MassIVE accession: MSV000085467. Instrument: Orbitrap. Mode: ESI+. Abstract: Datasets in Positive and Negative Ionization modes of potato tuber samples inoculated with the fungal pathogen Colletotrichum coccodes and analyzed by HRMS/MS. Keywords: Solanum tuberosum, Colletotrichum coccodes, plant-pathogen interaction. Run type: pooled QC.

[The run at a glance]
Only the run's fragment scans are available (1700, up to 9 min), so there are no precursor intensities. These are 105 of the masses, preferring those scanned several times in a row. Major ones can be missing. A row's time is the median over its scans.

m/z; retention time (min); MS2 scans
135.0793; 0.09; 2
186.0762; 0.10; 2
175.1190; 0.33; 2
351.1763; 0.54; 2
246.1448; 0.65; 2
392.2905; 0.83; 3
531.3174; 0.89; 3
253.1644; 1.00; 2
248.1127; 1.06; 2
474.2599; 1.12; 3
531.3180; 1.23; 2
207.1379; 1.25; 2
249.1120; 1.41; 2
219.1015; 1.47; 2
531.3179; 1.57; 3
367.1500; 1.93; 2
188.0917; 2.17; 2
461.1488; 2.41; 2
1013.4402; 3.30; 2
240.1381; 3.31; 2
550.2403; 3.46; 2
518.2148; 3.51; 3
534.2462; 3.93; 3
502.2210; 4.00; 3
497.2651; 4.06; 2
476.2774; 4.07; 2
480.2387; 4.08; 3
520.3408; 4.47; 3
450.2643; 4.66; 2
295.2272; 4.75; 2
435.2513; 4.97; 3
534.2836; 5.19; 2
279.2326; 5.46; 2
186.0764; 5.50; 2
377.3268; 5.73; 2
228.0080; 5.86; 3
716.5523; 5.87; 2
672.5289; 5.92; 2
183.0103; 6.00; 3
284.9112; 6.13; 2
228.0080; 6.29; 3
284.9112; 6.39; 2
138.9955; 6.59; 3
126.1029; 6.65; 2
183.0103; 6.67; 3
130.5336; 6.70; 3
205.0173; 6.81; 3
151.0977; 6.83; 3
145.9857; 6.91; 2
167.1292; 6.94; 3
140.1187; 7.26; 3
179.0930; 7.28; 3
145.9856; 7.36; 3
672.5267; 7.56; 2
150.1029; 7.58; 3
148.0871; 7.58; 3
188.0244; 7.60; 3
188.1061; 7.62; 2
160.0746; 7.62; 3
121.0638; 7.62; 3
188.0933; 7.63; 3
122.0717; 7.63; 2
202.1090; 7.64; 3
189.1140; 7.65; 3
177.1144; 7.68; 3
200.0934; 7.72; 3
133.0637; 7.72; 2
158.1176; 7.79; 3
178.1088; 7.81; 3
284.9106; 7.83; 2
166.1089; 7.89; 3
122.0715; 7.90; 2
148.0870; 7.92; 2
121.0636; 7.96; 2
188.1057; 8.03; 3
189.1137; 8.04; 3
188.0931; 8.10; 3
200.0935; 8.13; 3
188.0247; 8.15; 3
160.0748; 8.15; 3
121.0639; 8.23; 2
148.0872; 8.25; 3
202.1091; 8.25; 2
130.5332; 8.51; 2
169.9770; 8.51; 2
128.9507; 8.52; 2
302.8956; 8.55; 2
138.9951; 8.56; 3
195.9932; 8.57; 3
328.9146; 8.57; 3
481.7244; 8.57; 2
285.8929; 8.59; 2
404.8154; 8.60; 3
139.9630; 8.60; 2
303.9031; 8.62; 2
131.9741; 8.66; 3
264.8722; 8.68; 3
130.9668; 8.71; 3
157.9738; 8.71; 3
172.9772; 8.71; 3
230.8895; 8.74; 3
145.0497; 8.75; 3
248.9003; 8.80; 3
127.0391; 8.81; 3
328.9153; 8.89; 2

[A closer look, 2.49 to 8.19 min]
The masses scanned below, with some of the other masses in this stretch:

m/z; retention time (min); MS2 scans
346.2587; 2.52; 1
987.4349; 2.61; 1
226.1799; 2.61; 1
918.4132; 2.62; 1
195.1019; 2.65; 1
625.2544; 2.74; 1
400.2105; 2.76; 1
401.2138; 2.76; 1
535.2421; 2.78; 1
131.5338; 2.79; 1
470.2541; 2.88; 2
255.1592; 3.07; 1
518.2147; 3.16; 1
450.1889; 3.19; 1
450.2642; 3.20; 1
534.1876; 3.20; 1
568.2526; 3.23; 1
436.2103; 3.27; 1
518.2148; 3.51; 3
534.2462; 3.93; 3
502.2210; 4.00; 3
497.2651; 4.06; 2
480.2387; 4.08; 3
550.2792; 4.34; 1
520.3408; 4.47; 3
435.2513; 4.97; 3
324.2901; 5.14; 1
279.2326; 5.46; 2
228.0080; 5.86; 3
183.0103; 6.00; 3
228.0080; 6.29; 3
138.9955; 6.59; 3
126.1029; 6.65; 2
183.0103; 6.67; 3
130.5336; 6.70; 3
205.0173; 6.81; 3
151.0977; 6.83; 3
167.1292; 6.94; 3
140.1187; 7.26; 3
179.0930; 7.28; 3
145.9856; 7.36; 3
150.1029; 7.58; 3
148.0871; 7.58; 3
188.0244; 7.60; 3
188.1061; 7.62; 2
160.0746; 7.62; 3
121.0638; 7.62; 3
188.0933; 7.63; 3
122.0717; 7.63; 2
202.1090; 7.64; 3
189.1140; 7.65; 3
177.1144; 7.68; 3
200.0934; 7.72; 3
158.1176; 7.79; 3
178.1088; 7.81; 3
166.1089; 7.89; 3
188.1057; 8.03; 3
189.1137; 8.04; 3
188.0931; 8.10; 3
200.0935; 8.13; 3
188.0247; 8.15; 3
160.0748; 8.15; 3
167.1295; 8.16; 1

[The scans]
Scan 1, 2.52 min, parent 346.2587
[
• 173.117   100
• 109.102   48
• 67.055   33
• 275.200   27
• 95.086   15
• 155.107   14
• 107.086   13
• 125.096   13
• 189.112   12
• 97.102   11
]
C18H36NO5+; most likely C18H32O5 as [M+NH4]+. No structure assigned. Class: Fatty Acyls.
Peaks:
m/z 189.112 C9H17O4+
m/z 173.117 C9H17O3+
m/z 155.107 C9H15O2+
m/z 125.096 C8H13O+
m/z 109.102 C8H13+
m/z 107.086 C8H11+
m/z 97.102 C7H13+
m/z 95.086 C7H11+
m/z 67.055 C5H7+

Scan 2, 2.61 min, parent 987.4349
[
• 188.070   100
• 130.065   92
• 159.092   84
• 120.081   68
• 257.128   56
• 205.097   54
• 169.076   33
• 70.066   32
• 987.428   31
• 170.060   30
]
Best ion formula, uncertain: C51H59N10O11+.
Peaks:
m/z 987.428 precursor
m/z 257.128 C15H17N2O2+
m/z 205.097 C11H13N2O2+
m/z 188.070 C11H10NO2+
m/z 170.060 C11H8NO+
m/z 169.076 C11H9N2+
m/z 159.092 C10H11N2+
m/z 130.065 C9H8N+
m/z 120.081 C8H10N+
m/z 70.066 C4H8N+

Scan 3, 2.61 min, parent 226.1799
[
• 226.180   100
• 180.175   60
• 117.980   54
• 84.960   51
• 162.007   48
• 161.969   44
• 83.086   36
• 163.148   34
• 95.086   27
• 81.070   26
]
The ion is C13H24NO2+. A better scan would help confirm this.
Peaks:
m/z 226.180 precursor
m/z 180.175 C12H22N+
m/z 163.148 C12H19+
m/z 95.086 C7H11+
m/z 83.086 C6H11+
m/z 81.070 C6H9+

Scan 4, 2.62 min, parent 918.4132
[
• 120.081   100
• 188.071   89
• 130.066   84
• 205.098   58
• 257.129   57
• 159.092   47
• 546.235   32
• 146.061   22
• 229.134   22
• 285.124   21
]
C48H56N9O10+; most likely C48H55N9O10 as [M+H]+. No structure assigned.
Peaks:
m/z 285.124 C16H17N2O3+
m/z 257.129 C15H17N2O2+
m/z 229.134 C14H17N2O+
m/z 205.098 C11H13N2O2+
m/z 188.071 C11H10NO2+
m/z 159.092 C10H11N2+
m/z 146.061 C9H8NO+
m/z 130.066 C9H8N+
m/z 120.081 C8H10N+

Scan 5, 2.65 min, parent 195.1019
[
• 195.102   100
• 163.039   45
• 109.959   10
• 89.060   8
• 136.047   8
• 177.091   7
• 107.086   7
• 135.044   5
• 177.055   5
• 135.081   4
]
Best ion formula, uncertain: C11H15O3+.

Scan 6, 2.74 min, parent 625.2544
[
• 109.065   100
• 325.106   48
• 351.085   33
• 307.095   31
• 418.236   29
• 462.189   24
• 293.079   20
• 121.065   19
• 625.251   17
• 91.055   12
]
Best ion formula, uncertain: C36H37N2O8+. A better scan would help confirm this.

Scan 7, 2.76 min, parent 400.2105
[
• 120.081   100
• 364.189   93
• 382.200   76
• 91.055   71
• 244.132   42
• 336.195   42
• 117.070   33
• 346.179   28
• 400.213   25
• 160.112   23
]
C23H30NO5+; most likely C23H29NO5 as [M+H]+. No structure assigned.
Peaks:
m/z 400.213 precursor
m/z 346.179 C23H24NO2+
m/z 336.195 C22H26NO2+
m/z 160.112 C11H14N+
m/z 120.081 C8H10N+
m/z 117.070 C9H9+
m/z 91.055 C7H7+

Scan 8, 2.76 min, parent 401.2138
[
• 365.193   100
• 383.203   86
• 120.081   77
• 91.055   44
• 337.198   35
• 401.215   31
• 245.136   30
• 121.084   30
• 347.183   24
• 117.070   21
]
Best ion formula, uncertain: C23H30NO5+. What was isolated is the M+1 isotope of that ion.

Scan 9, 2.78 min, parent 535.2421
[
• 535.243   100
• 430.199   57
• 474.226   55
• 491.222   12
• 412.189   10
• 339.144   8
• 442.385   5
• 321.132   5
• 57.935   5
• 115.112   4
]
Best ion formula, uncertain: C28H36N2NaO7+. This ion alone may not settle the call.
Peaks:
m/z 535.243 precursor
m/z 474.226 C27H33NNaO5+
m/z 430.199 C25H29NNaO4+
m/z 412.189 C25H27NNaO3+
m/z 339.144 C17H23O7+
m/z 321.132 C15H22NaO6+
m/z 115.112 C7H15O+

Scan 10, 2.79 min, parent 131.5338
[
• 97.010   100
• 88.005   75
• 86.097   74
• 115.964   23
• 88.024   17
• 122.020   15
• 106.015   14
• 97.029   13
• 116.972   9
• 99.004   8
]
No formula scored well. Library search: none.

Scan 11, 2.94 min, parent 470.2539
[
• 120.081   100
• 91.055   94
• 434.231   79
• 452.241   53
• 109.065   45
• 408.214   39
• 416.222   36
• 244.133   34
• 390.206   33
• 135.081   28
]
C27H36NO6+; most likely C27H35NO6 as [M+H]+. No structure assigned.
Peaks:
m/z 416.222 C27H30NO3+
m/z 390.206 C25H28NO3+
m/z 244.133 C15H18NO2+
m/z 135.081 C9H11O+
m/z 120.081 C8H10N+
m/z 109.065 C7H9O+
m/z 91.055 C7H7+
Chance of each structure for C27H35NO6 [M+H]+:
CC(CC=CC1C2OC2(C)C(C)C2C(Cc3ccccc3)NC(=O)C12O)C(=O)C(C)(O)CC=O (in silico): 0.12
none of these: 0.88

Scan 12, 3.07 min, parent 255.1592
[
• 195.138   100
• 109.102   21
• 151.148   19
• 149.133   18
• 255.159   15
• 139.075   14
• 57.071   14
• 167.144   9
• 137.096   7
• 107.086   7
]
C14H23O4+; most likely C14H22O4 as [M+H]+. No structure assigned.
Peaks:
m/z 255.159 precursor
m/z 195.138 C12H19O2+
m/z 167.144 C11H19O+
m/z 151.148 C11H19+
m/z 149.133 C11H17+
m/z 139.075 C8H11O2+
m/z 137.096 C9H13O+
m/z 109.102 C8H13+
m/z 107.086 C8H11+
m/z 57.071 C4H9+

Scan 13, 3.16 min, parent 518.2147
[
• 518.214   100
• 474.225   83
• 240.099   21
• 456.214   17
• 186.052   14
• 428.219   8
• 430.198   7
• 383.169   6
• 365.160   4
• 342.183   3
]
C28H33NO7, seen as [M+Na]+. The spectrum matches Cytochalasine, C123OC(=O)OC=CC(C)(O)C(=O)C(C)CC=CC1C1OC1(C)C(C)C2C(Cc1ccccc1)N=C3O (MSI level 2). Compound class: Alkaloids and derivatives > Cytochalasans.
Peaks:
m/z 518.214 precursor
m/z 474.225 C27H33NNaO5+
m/z 456.214 C27H31NNaO4+
m/z 430.198 C25H29NNaO4+
m/z 428.219 C26H31NNaO3+
m/z 365.160 C19H25O7+
m/z 240.099 C13H15NNaO2+

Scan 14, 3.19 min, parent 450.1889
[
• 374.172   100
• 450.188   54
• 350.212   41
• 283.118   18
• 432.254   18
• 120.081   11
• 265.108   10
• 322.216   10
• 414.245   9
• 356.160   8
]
C24H29NNaO6+; most likely C24H29NO6 as [M+Na]+. No structure assigned. This ion alone may not settle the call.
Peaks:
m/z 450.188 precursor
m/z 374.172 C22H25NNaO3+
m/z 283.118 C14H19O6+
m/z 265.108 C14H17O5+
m/z 120.081 C8H10N+

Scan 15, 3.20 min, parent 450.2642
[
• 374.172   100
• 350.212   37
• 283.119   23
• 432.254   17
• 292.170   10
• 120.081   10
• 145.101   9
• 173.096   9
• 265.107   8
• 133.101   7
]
The ion is C28H36NO4+. A better scan would help confirm this.

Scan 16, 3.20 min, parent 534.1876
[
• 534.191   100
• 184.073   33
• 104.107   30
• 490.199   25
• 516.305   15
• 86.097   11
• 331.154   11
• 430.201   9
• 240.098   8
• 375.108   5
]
Elutes with scan 13, and together they fit one molecule, C28H33NO7, as [M+Na]+ there and [M+K]+ here. Going by this scan only: Precursor loses CO2 to 490.199. Fragments with one fitting formula: 104.107 C5H14NO+, 86.097 C5H12N+. Formula candidates: C23H33N3NaO8S+ 0.24; C28H28N3O8+ 0.21. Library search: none.

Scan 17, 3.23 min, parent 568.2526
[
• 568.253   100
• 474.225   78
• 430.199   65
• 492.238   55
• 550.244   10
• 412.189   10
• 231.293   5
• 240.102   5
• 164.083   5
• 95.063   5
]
Best ion formula, uncertain: C29H39NNaO9+.
Peaks:
m/z 568.253 precursor
m/z 474.225 C27H33NNaO5+
m/z 430.199 C25H29NNaO4+
m/z 412.189 C24H28O6+•
m/z 240.102 C15H14NO2+

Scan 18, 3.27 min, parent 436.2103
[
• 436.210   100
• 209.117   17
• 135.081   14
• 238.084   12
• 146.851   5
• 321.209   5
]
Best ion formula, uncertain: C24H31NNaO5+. This ion alone may not settle the call.
Peaks:
m/z 436.210 precursor
m/z 321.209 C22H27NO+•
m/z 238.084 C13H13NNaO2+
m/z 209.117 C12H17O3+
m/z 135.081 C9H11O+

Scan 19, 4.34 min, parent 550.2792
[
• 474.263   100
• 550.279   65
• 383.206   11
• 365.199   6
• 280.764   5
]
C30H41NNaO7+; most likely C30H41NO7 as [M+Na]+. No structure assigned. A better scan would help confirm this.
Peaks:
m/z 550.279 precursor
m/z 383.206 C20H31O7+

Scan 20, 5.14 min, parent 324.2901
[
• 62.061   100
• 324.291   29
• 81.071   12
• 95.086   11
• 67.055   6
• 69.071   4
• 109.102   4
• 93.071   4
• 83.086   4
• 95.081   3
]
Best ion formula, uncertain: C20H38NO2+. This spectrum alone may not be enough to confirm it.
Peaks:
m/z 324.291 precursor
m/z 109.102 C8H13+
m/z 95.086 C7H11+
m/z 81.071 C6H9+
m/z 69.071 C5H9+
m/z 67.055 C5H7+
m/z 62.061 C2H8NO+

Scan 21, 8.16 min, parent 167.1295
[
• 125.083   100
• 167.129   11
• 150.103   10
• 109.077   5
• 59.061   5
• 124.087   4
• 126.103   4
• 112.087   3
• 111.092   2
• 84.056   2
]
C8H15N4+; most likely C8H14N4 as [M+H]+. No structure assigned.
Peaks:
m/z 167.129 precursor
m/z 150.103 C8H12N3+
m/z 125.083 C5H9N4+
m/z 124.087 C6H10N3+
m/z 109.077 C6H9N2+
m/z 59.061 C2H7N2+

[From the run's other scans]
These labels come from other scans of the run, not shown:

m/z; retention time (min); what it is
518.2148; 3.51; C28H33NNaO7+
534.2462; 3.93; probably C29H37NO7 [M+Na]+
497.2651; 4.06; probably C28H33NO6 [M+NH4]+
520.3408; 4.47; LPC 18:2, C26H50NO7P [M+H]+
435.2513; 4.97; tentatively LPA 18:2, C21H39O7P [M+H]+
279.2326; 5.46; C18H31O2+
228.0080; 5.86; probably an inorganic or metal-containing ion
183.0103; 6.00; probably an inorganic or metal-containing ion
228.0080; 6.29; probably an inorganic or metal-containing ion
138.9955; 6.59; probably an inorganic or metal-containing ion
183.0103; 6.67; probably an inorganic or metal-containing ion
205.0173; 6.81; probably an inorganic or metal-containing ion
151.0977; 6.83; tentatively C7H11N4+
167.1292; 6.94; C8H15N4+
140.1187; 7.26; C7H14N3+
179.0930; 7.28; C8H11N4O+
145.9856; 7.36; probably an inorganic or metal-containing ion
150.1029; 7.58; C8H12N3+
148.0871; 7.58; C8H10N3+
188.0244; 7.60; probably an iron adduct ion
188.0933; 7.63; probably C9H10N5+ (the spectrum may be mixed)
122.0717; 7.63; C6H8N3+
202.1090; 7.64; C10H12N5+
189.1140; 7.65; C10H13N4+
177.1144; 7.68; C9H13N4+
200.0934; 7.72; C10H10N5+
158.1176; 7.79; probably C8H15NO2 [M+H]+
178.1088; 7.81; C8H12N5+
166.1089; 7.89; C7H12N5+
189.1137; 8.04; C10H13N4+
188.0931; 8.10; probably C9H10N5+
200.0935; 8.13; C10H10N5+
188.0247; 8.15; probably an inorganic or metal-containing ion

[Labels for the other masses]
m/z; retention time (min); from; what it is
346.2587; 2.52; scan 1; probably C18H32O5 [M+NH4]+
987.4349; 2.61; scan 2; tentatively C51H59N10O11+
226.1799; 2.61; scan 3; probably C13H24NO2+
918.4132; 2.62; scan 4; probably C48H55N9O10 [M+H]+
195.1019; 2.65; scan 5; tentatively C11H15O3+
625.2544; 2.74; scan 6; tentatively C36H37N2O8+
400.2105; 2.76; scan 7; probably C23H29NO5 [M+H]+
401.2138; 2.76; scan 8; perhaps an isotope peak of C23H30NO5+
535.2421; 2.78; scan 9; tentatively C28H36N2NaO7+
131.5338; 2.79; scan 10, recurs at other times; unassigned (perhaps background, or a peak's tail)
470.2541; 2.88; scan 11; probably C27H35NO6 [M+H]+
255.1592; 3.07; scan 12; probably C14H22O4 [M+H]+
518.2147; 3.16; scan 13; putatively Cytochalasine, C28H33NO7 [M+Na]+
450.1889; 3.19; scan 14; probably C24H29NO6 [M+Na]+
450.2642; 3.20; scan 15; probably C28H36NO4+
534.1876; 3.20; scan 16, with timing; probably [M+K]+ of the molecule that gives 518.2147 (putatively Cytochalasine)
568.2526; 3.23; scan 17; tentatively C29H39NNaO9+
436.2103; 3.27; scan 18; tentatively C24H31NNaO5+
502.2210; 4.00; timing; probably [M+Na]+ of the molecule that gives 497.2651 (C28H33NO6)
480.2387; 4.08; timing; probably [M+H]+ of the molecule that gives 497.2651 (C28H33NO6)
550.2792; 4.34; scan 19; probably C30H41NO7 [M+Na]+
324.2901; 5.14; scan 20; tentatively C20H38NO2+
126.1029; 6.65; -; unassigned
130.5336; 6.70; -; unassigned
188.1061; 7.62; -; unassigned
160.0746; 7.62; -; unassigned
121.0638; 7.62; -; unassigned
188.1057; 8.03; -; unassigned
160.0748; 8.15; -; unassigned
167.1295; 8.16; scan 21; probably C8H14N4 [M+H]+

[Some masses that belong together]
- At 3.16 min, 2 masses probably come from one molecule, putatively Cytochalasine (C28H33NO7): 518.2147 [M+Na]+ and 534.1876 [M+K]+.
- At 4.06 min, 3 masses probably come from one molecule, C28H33NO6: 497.2651 [M+NH4]+, 480.2387 [M+H]+ and 502.2210 [M+Na]+.